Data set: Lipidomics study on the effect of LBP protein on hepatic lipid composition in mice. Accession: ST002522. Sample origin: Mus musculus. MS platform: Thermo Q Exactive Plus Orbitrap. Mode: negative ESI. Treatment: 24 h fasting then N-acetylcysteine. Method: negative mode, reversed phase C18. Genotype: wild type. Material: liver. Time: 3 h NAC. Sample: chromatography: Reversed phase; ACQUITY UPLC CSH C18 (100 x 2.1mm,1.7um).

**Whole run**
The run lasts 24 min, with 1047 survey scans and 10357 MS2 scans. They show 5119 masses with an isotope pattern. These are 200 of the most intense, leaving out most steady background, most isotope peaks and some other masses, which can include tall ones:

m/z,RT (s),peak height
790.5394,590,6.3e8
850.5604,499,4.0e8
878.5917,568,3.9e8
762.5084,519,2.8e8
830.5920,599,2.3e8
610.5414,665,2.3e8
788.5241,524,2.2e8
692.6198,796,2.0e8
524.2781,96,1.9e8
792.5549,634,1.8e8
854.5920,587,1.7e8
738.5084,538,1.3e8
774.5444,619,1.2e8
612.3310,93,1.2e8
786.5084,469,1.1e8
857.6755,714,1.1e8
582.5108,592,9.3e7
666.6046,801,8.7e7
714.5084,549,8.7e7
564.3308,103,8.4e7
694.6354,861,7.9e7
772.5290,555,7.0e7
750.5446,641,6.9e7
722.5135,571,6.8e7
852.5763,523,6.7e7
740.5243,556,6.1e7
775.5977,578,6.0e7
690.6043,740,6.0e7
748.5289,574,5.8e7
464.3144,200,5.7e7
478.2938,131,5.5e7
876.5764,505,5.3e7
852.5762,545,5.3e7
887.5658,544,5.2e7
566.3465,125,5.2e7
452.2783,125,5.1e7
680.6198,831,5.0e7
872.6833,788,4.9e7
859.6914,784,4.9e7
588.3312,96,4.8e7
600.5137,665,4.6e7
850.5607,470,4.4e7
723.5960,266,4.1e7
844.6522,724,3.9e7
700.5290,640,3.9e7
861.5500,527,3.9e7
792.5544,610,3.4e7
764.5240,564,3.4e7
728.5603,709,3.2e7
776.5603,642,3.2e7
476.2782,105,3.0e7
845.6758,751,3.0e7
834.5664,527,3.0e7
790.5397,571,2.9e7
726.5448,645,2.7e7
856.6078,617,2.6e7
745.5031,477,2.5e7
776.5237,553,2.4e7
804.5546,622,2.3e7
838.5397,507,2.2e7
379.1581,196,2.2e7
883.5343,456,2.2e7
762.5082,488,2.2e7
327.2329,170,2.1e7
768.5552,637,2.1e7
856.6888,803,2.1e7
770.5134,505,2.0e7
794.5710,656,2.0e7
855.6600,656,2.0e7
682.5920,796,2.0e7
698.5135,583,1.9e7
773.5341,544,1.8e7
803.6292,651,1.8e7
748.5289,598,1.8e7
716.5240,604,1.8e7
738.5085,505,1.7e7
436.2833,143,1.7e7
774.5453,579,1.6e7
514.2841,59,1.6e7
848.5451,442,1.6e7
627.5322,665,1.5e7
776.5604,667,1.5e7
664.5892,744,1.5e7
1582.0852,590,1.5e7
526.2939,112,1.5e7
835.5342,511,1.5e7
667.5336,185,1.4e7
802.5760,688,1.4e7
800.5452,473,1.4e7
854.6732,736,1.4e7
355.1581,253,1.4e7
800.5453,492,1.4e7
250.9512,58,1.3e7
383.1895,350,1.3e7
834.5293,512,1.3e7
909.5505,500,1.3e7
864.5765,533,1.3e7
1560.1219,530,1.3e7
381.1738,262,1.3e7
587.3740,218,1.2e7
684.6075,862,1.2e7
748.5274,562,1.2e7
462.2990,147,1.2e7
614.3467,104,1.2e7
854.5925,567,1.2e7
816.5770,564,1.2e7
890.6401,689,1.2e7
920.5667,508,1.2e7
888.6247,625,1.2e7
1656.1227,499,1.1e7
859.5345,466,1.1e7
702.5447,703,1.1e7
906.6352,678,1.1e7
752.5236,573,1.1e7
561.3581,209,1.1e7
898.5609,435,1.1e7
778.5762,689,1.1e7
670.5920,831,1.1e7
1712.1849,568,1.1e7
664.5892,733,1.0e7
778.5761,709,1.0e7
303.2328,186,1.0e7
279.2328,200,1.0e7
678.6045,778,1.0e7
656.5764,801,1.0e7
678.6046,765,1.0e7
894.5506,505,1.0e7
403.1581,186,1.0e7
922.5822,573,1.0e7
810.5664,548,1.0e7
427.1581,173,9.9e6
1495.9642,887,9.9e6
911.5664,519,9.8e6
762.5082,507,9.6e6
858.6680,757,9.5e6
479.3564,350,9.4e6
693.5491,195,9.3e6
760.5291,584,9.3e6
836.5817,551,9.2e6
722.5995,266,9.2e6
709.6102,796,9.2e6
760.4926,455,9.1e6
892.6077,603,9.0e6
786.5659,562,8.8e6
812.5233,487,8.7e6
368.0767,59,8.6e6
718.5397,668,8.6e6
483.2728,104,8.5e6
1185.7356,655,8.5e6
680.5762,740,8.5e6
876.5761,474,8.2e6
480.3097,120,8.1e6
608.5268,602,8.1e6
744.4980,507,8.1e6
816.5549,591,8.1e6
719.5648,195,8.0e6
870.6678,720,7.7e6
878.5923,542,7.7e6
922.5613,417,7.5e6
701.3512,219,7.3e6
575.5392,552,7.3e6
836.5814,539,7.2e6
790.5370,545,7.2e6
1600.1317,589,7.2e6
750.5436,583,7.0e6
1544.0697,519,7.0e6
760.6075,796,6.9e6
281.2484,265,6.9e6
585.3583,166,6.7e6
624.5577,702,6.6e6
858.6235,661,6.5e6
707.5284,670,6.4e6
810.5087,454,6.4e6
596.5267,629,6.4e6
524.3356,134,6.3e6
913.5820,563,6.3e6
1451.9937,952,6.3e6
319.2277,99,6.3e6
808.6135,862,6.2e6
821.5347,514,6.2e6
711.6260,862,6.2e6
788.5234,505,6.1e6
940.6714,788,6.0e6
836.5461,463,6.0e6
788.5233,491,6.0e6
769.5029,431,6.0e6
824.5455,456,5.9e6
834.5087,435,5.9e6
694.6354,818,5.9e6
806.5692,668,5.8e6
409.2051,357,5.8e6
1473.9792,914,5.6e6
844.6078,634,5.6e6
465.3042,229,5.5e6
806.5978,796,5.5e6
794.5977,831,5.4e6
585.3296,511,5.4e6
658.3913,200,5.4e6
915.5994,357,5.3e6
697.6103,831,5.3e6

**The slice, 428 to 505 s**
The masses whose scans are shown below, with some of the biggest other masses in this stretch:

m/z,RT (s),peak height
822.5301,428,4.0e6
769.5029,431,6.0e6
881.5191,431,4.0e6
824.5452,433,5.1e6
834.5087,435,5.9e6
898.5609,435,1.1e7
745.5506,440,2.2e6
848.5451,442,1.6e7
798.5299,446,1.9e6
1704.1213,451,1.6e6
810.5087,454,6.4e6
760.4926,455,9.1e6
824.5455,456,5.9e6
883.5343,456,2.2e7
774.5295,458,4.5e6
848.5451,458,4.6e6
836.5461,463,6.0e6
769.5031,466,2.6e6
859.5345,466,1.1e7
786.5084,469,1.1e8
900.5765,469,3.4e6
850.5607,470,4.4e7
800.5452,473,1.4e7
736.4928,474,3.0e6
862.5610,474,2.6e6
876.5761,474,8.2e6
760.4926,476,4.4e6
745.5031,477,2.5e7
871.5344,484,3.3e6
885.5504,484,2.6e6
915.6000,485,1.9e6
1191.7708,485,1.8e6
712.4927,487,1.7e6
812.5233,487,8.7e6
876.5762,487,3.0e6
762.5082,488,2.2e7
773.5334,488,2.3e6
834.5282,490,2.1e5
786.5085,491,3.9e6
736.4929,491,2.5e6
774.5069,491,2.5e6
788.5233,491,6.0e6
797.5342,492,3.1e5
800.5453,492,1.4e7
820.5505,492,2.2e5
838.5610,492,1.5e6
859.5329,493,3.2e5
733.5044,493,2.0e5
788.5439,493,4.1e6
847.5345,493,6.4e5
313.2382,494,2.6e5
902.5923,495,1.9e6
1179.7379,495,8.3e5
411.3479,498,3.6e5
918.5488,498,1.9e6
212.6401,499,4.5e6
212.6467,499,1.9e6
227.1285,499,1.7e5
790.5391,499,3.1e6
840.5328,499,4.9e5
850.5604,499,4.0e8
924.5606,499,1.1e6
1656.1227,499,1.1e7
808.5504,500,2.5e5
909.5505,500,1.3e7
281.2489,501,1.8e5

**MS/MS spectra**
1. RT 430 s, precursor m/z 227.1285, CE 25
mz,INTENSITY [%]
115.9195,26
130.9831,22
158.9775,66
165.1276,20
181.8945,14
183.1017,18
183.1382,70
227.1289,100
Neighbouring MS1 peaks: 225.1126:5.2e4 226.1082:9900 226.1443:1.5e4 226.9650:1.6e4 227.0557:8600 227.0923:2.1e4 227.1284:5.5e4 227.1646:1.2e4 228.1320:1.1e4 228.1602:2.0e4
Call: A weak lead: FA 12:2;O2, C12H20O4, [M-H]-. The spectrum may be mixed.

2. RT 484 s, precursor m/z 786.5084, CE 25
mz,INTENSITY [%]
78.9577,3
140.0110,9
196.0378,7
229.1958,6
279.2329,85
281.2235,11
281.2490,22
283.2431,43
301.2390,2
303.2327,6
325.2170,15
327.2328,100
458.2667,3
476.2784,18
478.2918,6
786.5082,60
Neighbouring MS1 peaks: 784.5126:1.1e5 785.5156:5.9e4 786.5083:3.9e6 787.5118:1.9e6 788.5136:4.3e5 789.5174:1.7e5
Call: [M-H]- of PE 18:2_22:6, C45H74NO8P (rule-based lipid annotation). Chain lengths come from the fragments; sn-positions and double-bond positions are open.
Peaks:
  786.5082: C45H73NO8P- precursor
  476.2784: C23H43NO7P-
  327.2328: C22H31O2-
  325.2170: C22H29O2-
  303.2327: C20H31O2-
  283.2431: C21H31-
  281.2490: C18H33O2-
  279.2329: C18H31O2-
  229.1958: C17H25-
  196.0378: C5H11NO5P-
  140.0110: C2H7NO4P-

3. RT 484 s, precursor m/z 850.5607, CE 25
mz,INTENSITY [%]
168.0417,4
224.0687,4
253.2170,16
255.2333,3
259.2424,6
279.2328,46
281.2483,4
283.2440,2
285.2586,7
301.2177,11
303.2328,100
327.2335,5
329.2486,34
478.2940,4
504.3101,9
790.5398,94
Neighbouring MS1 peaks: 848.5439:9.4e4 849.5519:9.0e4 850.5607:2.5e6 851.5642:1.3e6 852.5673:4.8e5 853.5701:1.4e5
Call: [M+HCOO]- of PC 38:6, C46H80NO8P (rule-based lipid annotation).
Peaks:
  790.5398: C45H77NO8P- loss of C2H4O2
  504.3101: C25H47NO7P-
  478.2940: C23H45NO7P-
  329.2486: C22H33O2-
  327.2335: C22H31O2-
  303.2328: C20H31O2-
  301.2177: C20H29O2-
  285.2586: C21H33-
  281.2483: C18H33O2-
  279.2328: C18H31O2-
  259.2424: C19H31-
  253.2170: C16H29O2-

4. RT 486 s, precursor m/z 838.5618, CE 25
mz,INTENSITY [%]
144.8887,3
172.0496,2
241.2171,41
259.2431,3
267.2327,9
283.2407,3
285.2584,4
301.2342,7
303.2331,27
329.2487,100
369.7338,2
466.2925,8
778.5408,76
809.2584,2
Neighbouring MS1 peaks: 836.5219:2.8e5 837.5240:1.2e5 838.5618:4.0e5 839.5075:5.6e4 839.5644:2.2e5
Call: Fragments are those of a phosphatidylcholine. Mass fits PC 15:0_22:5, C45H80NO8P, as [M+HCOO]-. Double-bond positions are not determined.
Peaks:
  778.5408: C44H77NO8P- loss of C2H4O2
  466.2925: C22H45NO7P-
  329.2487: C22H33O2-
  303.2331: C20H31O2-
  267.2327: C17H31O2-
  241.2171: C15H29O2-

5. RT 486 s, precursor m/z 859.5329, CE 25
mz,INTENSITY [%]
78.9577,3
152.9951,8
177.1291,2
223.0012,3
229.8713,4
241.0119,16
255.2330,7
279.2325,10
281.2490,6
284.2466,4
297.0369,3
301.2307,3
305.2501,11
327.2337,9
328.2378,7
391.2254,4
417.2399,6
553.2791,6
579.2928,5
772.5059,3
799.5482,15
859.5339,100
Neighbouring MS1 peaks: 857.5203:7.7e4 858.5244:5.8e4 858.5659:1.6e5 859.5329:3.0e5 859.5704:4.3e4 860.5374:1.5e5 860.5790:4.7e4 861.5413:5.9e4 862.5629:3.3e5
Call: [M-H]- of PI 36:3, C45H81O13P (rule-based lipid annotation).
Peaks:
  859.5339: C45H80O13P- precursor
  579.2928: C27H48O11P-
  553.2791: C25H46O11P-
  417.2399: C21H38O6P-
  391.2254: C19H36O6P-
  297.0369: C9H14O9P-
  281.2490: C18H33O2-
  279.2325: C18H31O2-
  255.2330: C16H31O2-
  241.0119: C6H10O8P-
  223.0012: C6H8O7P-
  177.1291: C12H17O-
  152.9951: C3H6O5P-

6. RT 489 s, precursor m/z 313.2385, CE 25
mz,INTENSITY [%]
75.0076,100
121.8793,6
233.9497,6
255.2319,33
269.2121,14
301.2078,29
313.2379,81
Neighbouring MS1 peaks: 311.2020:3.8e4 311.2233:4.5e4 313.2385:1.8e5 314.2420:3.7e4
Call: Tentative composition C18H33O4-. May be an in-source fragment.

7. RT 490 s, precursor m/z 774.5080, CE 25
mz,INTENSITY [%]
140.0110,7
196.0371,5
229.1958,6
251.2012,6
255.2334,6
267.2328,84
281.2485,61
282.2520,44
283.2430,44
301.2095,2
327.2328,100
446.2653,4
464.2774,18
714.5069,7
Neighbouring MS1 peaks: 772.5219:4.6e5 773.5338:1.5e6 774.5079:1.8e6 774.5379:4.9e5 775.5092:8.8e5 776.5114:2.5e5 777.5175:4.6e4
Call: Fragments are those of a phosphatidylethanolamine. Mass fits PE 17:1_22:6, C44H74NO8P, as [M-H]-.
Peaks:
  464.2774: C22H43NO7P-
  327.2328: C22H31O2-
  283.2430: C21H31-
  281.2485: C18H33O2-
  267.2328: C17H31O2-
  255.2334: C16H31O2-
  251.2012: C16H27O2-
  229.1958: C17H25-
  196.0371: C5H11NO5P-
  140.0110: C2H7NO4P-

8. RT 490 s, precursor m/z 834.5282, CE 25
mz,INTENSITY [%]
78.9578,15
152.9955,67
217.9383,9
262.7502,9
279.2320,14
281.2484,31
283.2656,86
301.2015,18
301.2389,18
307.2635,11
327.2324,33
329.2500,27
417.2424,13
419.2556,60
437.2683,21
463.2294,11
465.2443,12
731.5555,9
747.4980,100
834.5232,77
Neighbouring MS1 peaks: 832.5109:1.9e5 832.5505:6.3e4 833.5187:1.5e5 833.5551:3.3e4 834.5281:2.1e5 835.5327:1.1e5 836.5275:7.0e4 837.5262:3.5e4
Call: PS 40:6, C46H78NO10P, [M-H]-; phosphatidylserine by its class-specific fragments.
Peaks:
  834.5232: C46H77NO10P- precursor
  747.4980: C43H72O8P- loss of C3H5NO2
  437.2683: C28H37O4-
  419.2556: C21H40O6P-
  417.2424: C28H33O3-
  327.2324: C22H31O2-
  307.2635: C20H35O2-
  301.2389: C17H33O4-
  301.2015: C16H29O5-
  281.2484: C18H33O2-
  279.2320: C18H31O2-
  152.9955: C3H6O5P-

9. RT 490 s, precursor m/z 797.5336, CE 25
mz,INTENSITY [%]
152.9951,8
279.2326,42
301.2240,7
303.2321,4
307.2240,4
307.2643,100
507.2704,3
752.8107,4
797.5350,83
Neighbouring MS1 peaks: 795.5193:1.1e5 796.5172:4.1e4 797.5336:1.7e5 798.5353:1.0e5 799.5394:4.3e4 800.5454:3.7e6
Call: PG 18:2_20:2, C44H79O10P, [M-H]-; phosphatidylglycerol (or its isomer BMP) by its class-specific fragments.
Peaks:
  797.5350: C44H78O10P- precursor
  307.2643: C20H35O2-
  279.2326: C18H31O2-
  152.9951: C3H6O5P-

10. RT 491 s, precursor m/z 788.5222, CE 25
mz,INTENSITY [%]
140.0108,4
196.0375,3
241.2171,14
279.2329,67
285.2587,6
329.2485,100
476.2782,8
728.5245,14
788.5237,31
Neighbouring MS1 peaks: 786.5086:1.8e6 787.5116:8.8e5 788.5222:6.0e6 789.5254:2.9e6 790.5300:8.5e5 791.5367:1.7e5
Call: [M-H]- of PE 18:2_22:5, C45H76NO8P (rule-based lipid annotation).
Peaks:
  788.5237: C45H75NO8P- precursor
  476.2782: C23H43NO7P-
  329.2485: C22H33O2-
  285.2587: C21H33-
  279.2329: C18H31O2-
  241.2171: C15H29O2-

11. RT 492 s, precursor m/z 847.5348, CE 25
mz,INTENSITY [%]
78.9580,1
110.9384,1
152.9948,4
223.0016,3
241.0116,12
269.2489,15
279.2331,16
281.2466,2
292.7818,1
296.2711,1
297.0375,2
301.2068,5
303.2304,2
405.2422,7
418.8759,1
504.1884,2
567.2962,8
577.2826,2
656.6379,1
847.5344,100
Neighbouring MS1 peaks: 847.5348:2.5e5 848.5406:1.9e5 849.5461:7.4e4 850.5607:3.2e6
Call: Fragments are those of a phosphatidylinositol. Mass fits PI 17:0_18:2, C44H81O13P, as [M-H]-.
Peaks:
  847.5344: C44H80O13P- precursor
  405.2422: C27H33O3-
  297.0375: C9H14O9P-
  279.2331: C18H31O2-
  269.2489: C17H33O2-
  241.0116: C6H10O8P-
  223.0016: C6H8O7P-
  152.9948: C3H6O5P-
  78.9580: O3P-

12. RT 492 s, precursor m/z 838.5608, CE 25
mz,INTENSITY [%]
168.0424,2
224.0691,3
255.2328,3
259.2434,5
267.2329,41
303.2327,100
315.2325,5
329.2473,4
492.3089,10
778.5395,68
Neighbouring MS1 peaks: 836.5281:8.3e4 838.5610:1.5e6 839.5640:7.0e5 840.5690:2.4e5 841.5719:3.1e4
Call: PC 17:1_20:4, C45H80NO8P, [M+HCOO]-; phosphatidylcholine by its class-specific fragments.
Peaks:
  778.5395: C44H77NO8P- loss of C2H4O2
  492.3089: C24H47NO7P-
  315.2325: C21H31O2-
  303.2327: C20H31O2-
  267.2329: C17H31O2-
  259.2434: C19H31-

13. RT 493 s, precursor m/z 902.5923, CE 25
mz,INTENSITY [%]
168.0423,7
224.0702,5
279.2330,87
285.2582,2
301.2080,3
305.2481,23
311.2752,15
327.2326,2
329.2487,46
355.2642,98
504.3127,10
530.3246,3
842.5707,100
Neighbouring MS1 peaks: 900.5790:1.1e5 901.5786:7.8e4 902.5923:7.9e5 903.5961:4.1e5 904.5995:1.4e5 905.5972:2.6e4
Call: [M+HCOO]- of PC 18:2_24:6, C50H84NO8P (rule-based lipid annotation).
Peaks:
  842.5707: C49H81NO8P- loss of C2H4O2
  504.3127: C32H42NO4-
  355.2642: C24H35O2-
  329.2487: C22H33O2-
  305.2481: C20H33O2-
  279.2330: C18H31O2-
  168.0423: C4H11NO4P-

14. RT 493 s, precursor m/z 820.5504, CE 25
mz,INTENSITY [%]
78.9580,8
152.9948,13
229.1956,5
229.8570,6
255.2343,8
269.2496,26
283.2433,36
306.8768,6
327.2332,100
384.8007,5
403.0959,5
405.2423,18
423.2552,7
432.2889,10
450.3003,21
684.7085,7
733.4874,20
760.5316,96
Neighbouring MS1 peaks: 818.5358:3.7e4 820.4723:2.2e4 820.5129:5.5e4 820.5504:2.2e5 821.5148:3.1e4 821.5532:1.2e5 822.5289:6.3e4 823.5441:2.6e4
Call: Tentative composition C46H79NO9P-.
Peaks:
  450.3003: C29H40NO3-
  432.2889: C22H43NO5P-
  405.2423: C27H33O3-
  403.0959: C20H20O7P-
  327.2332: C22H31O2-
  283.2433: C21H31-
  229.1956: C17H25-
  152.9948: C3H6O5P-

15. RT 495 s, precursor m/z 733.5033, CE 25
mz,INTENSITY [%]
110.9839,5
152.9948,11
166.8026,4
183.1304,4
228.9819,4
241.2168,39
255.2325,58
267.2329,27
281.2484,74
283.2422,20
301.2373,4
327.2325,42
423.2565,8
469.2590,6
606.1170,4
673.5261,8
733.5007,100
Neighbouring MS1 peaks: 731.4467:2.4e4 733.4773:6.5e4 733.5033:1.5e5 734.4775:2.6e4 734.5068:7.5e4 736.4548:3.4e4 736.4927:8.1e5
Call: Fragments are those of a phosphatidylglycerol (or its isomer BMP). Mass fits PG 33:1, C39H75O10P, as [M-H]-.
Peaks:
  733.5007: C39H74O10P- precursor
  327.2325: C22H31O2-
  301.2373: C17H33O4-
  283.2422: C21H31-
  281.2484: C18H33O2-
  267.2329: C17H31O2-
  255.2325: C16H31O2-
  241.2168: C15H29O2-
  152.9948: C3H6O5P-

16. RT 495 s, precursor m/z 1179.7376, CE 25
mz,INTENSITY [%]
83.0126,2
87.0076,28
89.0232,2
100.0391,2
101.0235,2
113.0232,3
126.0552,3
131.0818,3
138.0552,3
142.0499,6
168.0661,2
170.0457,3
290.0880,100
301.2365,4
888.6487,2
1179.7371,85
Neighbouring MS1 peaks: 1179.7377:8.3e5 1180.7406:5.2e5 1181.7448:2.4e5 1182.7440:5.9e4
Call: C59H107N2O21-; most likely C59H108N2O21 as [M-H]-. No structure assigned.
Candidates for C59H108N2O21 [M-H]-, with the chance of each:
  GM3 d18:1/18:0, CCCCCCCCCCCCCC=CC(O)C(COC1OC(CO)C(OC2OC(CO)C(O)C(OC3(C(=O)O)CC(O)C(NC(C)=O)C(C(O)C(O)CO)O3)C2O)C(O)C1O)NC(=O)CCCCCCCCCCCCCCCCC (0.27)
  GM3 d20:1/16:0, CCCCCCCCCCCCCCCC=CC(O)C(COC1OC(CO)C(OC2OC(CO)C(O)C(OC3(C(=O)O)CC(O)C(NC(C)=O)C(C(O)C(O)CO)O3)C2O)C(O)C1O)NC(=O)CCCCCCCCCCCCCCC (0.13)
  CCCCCCCCCCCCCCCCC=CC(O)C(COC1OC(CO)C(OC2OC(CO)C(O)C(OC3(C(=O)O)CC(O)C(NC(C)=O)C(C(O)C(O)CO)O3)C2O)C(O)C1O)NC(=O)CCCCCCCCCCCCCC (0.04)
  CCCCCCCCCCCCCCCCCC=CC(O)C(COC1OC(CO)C(OC2OC(CO)C(O)C(OC3(C(=O)O)CC(O)C(NC(C)=O)C(C(O)C(O)CO)O3)C2O)C(O)C1O)NC(=O)CCCCCCCCCCCCC (0.04)
  CCCCCCCCCCC=CC(O)C(COC1OC(CO)C(OC2OC(CO)C(O)C(OC3(C(=O)O)CC(O)C(NC(C)=O)C(C(O)C(O)CO)O3)C2O)C(O)C1O)NC(=O)CCCCCCCCCCCCCCCCCCCC (0.03)
  something else (0.49)
Peaks:
  1179.7371: C59H107N2O21- precursor
  290.0880: C11H16NO8-
  142.0499: C6H8NO3-

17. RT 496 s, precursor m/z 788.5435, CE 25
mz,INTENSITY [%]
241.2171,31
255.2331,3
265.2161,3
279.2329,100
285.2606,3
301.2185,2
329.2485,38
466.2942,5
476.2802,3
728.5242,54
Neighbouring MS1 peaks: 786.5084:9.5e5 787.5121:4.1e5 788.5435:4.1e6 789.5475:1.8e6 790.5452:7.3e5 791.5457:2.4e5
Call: Level 3: PC 15:0_18:2 | C41H78NO8P | [M+HCOO]-. Chain lengths come from the fragments; sn-positions and double-bond positions are open.
Peaks:
  728.5242: C40H75NO8P- loss of C2H4O2
  466.2942: C22H45NO7P-
  329.2485: C22H33O2-
  279.2329: C18H31O2-
  241.2171: C15H29O2-

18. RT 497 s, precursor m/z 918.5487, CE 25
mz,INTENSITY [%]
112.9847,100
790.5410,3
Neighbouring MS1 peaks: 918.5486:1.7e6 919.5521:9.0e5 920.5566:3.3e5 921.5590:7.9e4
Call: This mass peaks at the same time as that of scan 3, and together they fit one molecule, C46H80NO8P, as [M+HCOO]- there and [M+HCOO+HCOONa]- here. That would make the ion C48H82NNaO12P-.
Peaks:
  112.9847: C2H2NaO4-

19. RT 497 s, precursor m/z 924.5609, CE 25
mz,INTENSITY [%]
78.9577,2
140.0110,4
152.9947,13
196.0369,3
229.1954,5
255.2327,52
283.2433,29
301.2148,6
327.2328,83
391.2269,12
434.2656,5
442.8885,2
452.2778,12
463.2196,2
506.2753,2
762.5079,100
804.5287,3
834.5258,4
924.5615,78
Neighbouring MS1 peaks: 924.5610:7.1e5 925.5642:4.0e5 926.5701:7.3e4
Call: Tentatively CCC=CCC=CCC=CCC=CCC=CCC=CCCC(=O)OC(COC(=O)CCCCCCCCCCCCCCC)COP(=O)(O)OCCNCC1(O)OCC(O)C(O)C1O or a related isomer (C49H84NO13P, [M-H]-).
Peaks:
  924.5615: C49H83NO13P- precursor
  762.5079: C43H73NO8P-
  452.2778: C21H43NO7P-
  391.2269: C26H31O3-
  327.2328: C22H31O2-
  283.2433: C21H31-
  255.2327: C16H31O2-
  229.1954: C17H25-
  152.9947: C3H6O5P-
  140.0110: C2H7NO4P-

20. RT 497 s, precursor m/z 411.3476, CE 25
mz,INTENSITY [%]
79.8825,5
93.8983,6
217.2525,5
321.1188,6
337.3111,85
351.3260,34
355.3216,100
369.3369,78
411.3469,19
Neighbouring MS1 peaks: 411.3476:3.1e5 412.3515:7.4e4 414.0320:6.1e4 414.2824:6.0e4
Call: The ion is C25H47O4-.
Peaks:
  411.3469: C25H47O4- precursor
  369.3369: C23H45O3- loss of C2H2O
  355.3216: C22H43O3- loss of C3H4O
  351.3260: C23H43O2- loss of C2H4O2
  337.3111: C22H41O2- loss of C3H6O2

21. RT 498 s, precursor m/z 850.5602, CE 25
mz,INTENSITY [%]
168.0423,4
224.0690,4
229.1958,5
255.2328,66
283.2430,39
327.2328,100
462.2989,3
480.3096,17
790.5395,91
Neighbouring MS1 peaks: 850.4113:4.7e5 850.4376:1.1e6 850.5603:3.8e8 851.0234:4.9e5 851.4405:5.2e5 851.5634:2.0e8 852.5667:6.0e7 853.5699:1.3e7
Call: Fragments are those of a phosphatidylcholine. Mass fits PC 16:0_22:6, C46H80NO8P, as [M+HCOO]-.
Peaks:
  790.5395: C45H77NO8P- loss of C2H4O2
  480.3096: C23H47NO7P-
  327.2328: C22H31O2-
  283.2430: C21H31-
  255.2328: C16H31O2-
  229.1958: C17H25-
  224.0690: C7H15NO5P-
  168.0423: C4H11NO4P-

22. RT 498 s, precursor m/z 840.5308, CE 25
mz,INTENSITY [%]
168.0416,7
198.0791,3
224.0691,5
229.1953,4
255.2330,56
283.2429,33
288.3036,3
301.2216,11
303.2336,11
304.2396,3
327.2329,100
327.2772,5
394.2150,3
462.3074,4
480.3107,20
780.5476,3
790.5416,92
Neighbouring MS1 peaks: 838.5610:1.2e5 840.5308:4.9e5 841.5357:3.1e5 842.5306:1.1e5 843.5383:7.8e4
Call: This mass peaks at the same time as that of scan 3, and together they fit one molecule, C46H80NO8P, as [M+HCOO]- there and [M+Cl]- here. That would make the ion C46H80ClNO8P-.
Peaks:
  327.2329: C22H31O2-
  303.2336: C20H31O2-
  283.2429: C21H31-
  255.2330: C16H31O2-
  229.1953: C17H25-

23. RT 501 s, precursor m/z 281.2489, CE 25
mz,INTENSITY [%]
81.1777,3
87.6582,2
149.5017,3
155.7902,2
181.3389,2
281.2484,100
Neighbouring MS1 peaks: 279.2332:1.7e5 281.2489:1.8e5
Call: Tentative composition C18H33O2-. May be an in-source fragment.

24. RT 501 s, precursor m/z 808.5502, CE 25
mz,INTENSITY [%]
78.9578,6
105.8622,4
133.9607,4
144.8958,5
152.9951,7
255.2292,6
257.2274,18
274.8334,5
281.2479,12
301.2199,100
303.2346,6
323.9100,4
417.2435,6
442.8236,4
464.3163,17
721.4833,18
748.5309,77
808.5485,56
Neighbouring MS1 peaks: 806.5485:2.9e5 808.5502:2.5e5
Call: The ion is C45H79NO9P-.

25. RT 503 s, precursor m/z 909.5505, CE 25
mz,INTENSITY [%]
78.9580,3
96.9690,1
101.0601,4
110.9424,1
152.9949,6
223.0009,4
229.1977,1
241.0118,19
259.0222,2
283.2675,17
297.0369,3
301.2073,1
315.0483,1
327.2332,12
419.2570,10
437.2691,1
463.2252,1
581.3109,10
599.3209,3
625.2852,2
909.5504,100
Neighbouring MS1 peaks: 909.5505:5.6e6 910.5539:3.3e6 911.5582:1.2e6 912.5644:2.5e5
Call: PI 40:6, C49H83O13P, [M-H]- (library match). Only the total of carbons and double bonds is known.
Peaks:
  909.5504: C49H82O13P- precursor
  437.2691: C28H37O4-
  419.2570: C21H40O6P-
  327.2332: C22H31O2-
  315.0483: C9H16O10P-
  297.0369: C9H14O9P-
  259.0222: C6H12O9P-
  241.0118: C6H10O8P-
  223.0009: C6H8O7P-
  152.9949: C3H6O5P-

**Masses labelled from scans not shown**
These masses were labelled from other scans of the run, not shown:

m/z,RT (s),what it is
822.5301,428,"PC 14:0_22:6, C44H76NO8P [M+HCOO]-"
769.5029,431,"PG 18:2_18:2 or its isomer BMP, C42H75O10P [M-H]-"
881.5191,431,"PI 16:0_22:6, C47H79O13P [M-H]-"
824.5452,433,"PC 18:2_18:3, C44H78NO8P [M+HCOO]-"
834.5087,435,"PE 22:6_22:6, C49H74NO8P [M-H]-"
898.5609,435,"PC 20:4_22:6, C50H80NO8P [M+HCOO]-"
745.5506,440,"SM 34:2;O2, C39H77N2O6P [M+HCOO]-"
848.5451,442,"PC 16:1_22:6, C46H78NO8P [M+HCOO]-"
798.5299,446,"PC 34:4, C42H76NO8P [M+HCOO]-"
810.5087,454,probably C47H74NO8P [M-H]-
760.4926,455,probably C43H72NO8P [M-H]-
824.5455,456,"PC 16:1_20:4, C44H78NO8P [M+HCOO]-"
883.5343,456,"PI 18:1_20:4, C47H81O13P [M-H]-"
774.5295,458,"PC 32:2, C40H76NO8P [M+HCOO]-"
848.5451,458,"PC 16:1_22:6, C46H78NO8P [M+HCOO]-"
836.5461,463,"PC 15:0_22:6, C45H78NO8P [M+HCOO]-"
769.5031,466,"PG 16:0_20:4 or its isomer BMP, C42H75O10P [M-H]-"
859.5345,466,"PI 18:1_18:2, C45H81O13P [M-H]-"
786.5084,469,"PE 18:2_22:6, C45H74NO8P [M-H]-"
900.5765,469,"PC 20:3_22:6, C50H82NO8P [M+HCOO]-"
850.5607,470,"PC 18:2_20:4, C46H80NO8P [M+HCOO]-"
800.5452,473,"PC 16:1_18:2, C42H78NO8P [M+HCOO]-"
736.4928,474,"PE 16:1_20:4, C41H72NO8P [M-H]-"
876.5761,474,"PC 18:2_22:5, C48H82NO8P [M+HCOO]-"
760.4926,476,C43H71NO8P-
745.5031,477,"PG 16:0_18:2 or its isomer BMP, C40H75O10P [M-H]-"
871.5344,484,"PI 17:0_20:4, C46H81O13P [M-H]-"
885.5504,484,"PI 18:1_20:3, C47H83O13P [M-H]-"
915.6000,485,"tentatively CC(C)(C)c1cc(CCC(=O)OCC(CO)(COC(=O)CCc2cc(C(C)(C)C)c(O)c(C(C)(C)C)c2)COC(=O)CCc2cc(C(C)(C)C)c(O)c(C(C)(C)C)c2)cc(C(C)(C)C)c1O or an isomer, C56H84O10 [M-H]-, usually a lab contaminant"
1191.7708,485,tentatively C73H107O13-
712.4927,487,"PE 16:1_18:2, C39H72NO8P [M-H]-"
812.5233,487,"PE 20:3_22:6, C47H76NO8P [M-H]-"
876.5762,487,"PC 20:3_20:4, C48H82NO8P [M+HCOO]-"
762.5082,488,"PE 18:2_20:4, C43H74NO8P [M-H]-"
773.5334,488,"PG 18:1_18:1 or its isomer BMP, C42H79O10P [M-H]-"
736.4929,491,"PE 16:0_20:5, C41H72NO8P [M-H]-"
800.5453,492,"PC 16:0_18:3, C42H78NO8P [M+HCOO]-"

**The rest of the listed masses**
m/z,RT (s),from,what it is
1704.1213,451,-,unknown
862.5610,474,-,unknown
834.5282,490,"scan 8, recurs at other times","PS 40:6, C46H78NO10P [M-H]- (perhaps background, or a peak's tail)"
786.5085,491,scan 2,"PE 18:2_22:6, C45H74NO8P [M-H]-"
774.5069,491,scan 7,"PE 17:1_22:6, C44H74NO8P [M-H]-"
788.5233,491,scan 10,"PE 18:2_22:5, C45H76NO8P [M-H]-"
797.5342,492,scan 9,"PG 18:2_20:2 or its isomer BMP, C44H79O10P [M-H]-"
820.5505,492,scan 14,tentatively C46H79NO9P-
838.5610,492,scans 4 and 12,"PC 15:0_22:5, C45H80NO8P [M+HCOO]-"
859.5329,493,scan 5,"PI 36:3, C45H81O13P [M-H]-"
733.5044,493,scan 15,"PG 33:1 or its isomer BMP, C39H75O10P [M-H]-"
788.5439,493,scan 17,"PC 15:0_18:2, C41H78NO8P [M+HCOO]-"
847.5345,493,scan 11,"PI 17:0_18:2, C44H81O13P [M-H]-"
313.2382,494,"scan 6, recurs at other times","tentatively C18H33O4- (perhaps background, or a peak's tail)"
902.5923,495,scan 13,"PC 18:2_24:6, C50H84NO8P [M+HCOO]-"
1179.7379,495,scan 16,probably C59H108N2O21 [M-H]-
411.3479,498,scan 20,C25H47O4-
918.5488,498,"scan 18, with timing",probably [M+HCOO+HCOONa]- of the molecule that gives 850.5604 (PC 38:6)
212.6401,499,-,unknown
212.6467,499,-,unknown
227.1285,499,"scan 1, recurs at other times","tentatively FA 12:2;O2, C12H20O4 [M-H]- (the spectrum may be mixed) (perhaps background, or a peak's tail)"
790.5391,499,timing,probably an in-source fragment of the molecule that gives 850.5604 (PC 38:6)
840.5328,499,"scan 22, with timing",probably [M+Cl]- of the molecule that gives 850.5604 (PC 38:6)
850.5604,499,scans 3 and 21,"PC 38:6, C46H80NO8P [M+HCOO]-"
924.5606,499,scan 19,"tentatively CCC=CCC=CCC=CCC=CCC=CCC=CCCC(=O)OC(COC(=O)CCCCCCCCCCCCCCC)COP(=O)(O)OCCNCC1(O)OCC(O)C(O)C1O or an isomer, C49H84NO13P [M-H]-"
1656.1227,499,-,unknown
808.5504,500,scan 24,probably C45H79NO9P-
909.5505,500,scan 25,"putatively PI 40:6, C49H83O13P [M-H]-"
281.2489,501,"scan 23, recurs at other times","tentatively C18H33O2- (perhaps background, or a peak's tail)"

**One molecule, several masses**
- At 499 s, 4 masses probably come from one molecule, PC 38:6 (C46H80NO8P): 850.5604 [M+HCOO]-, 840.5328 [M+Cl]-, 918.5488 [M+HCOO+HCOONa]- and 790.5391 fragment.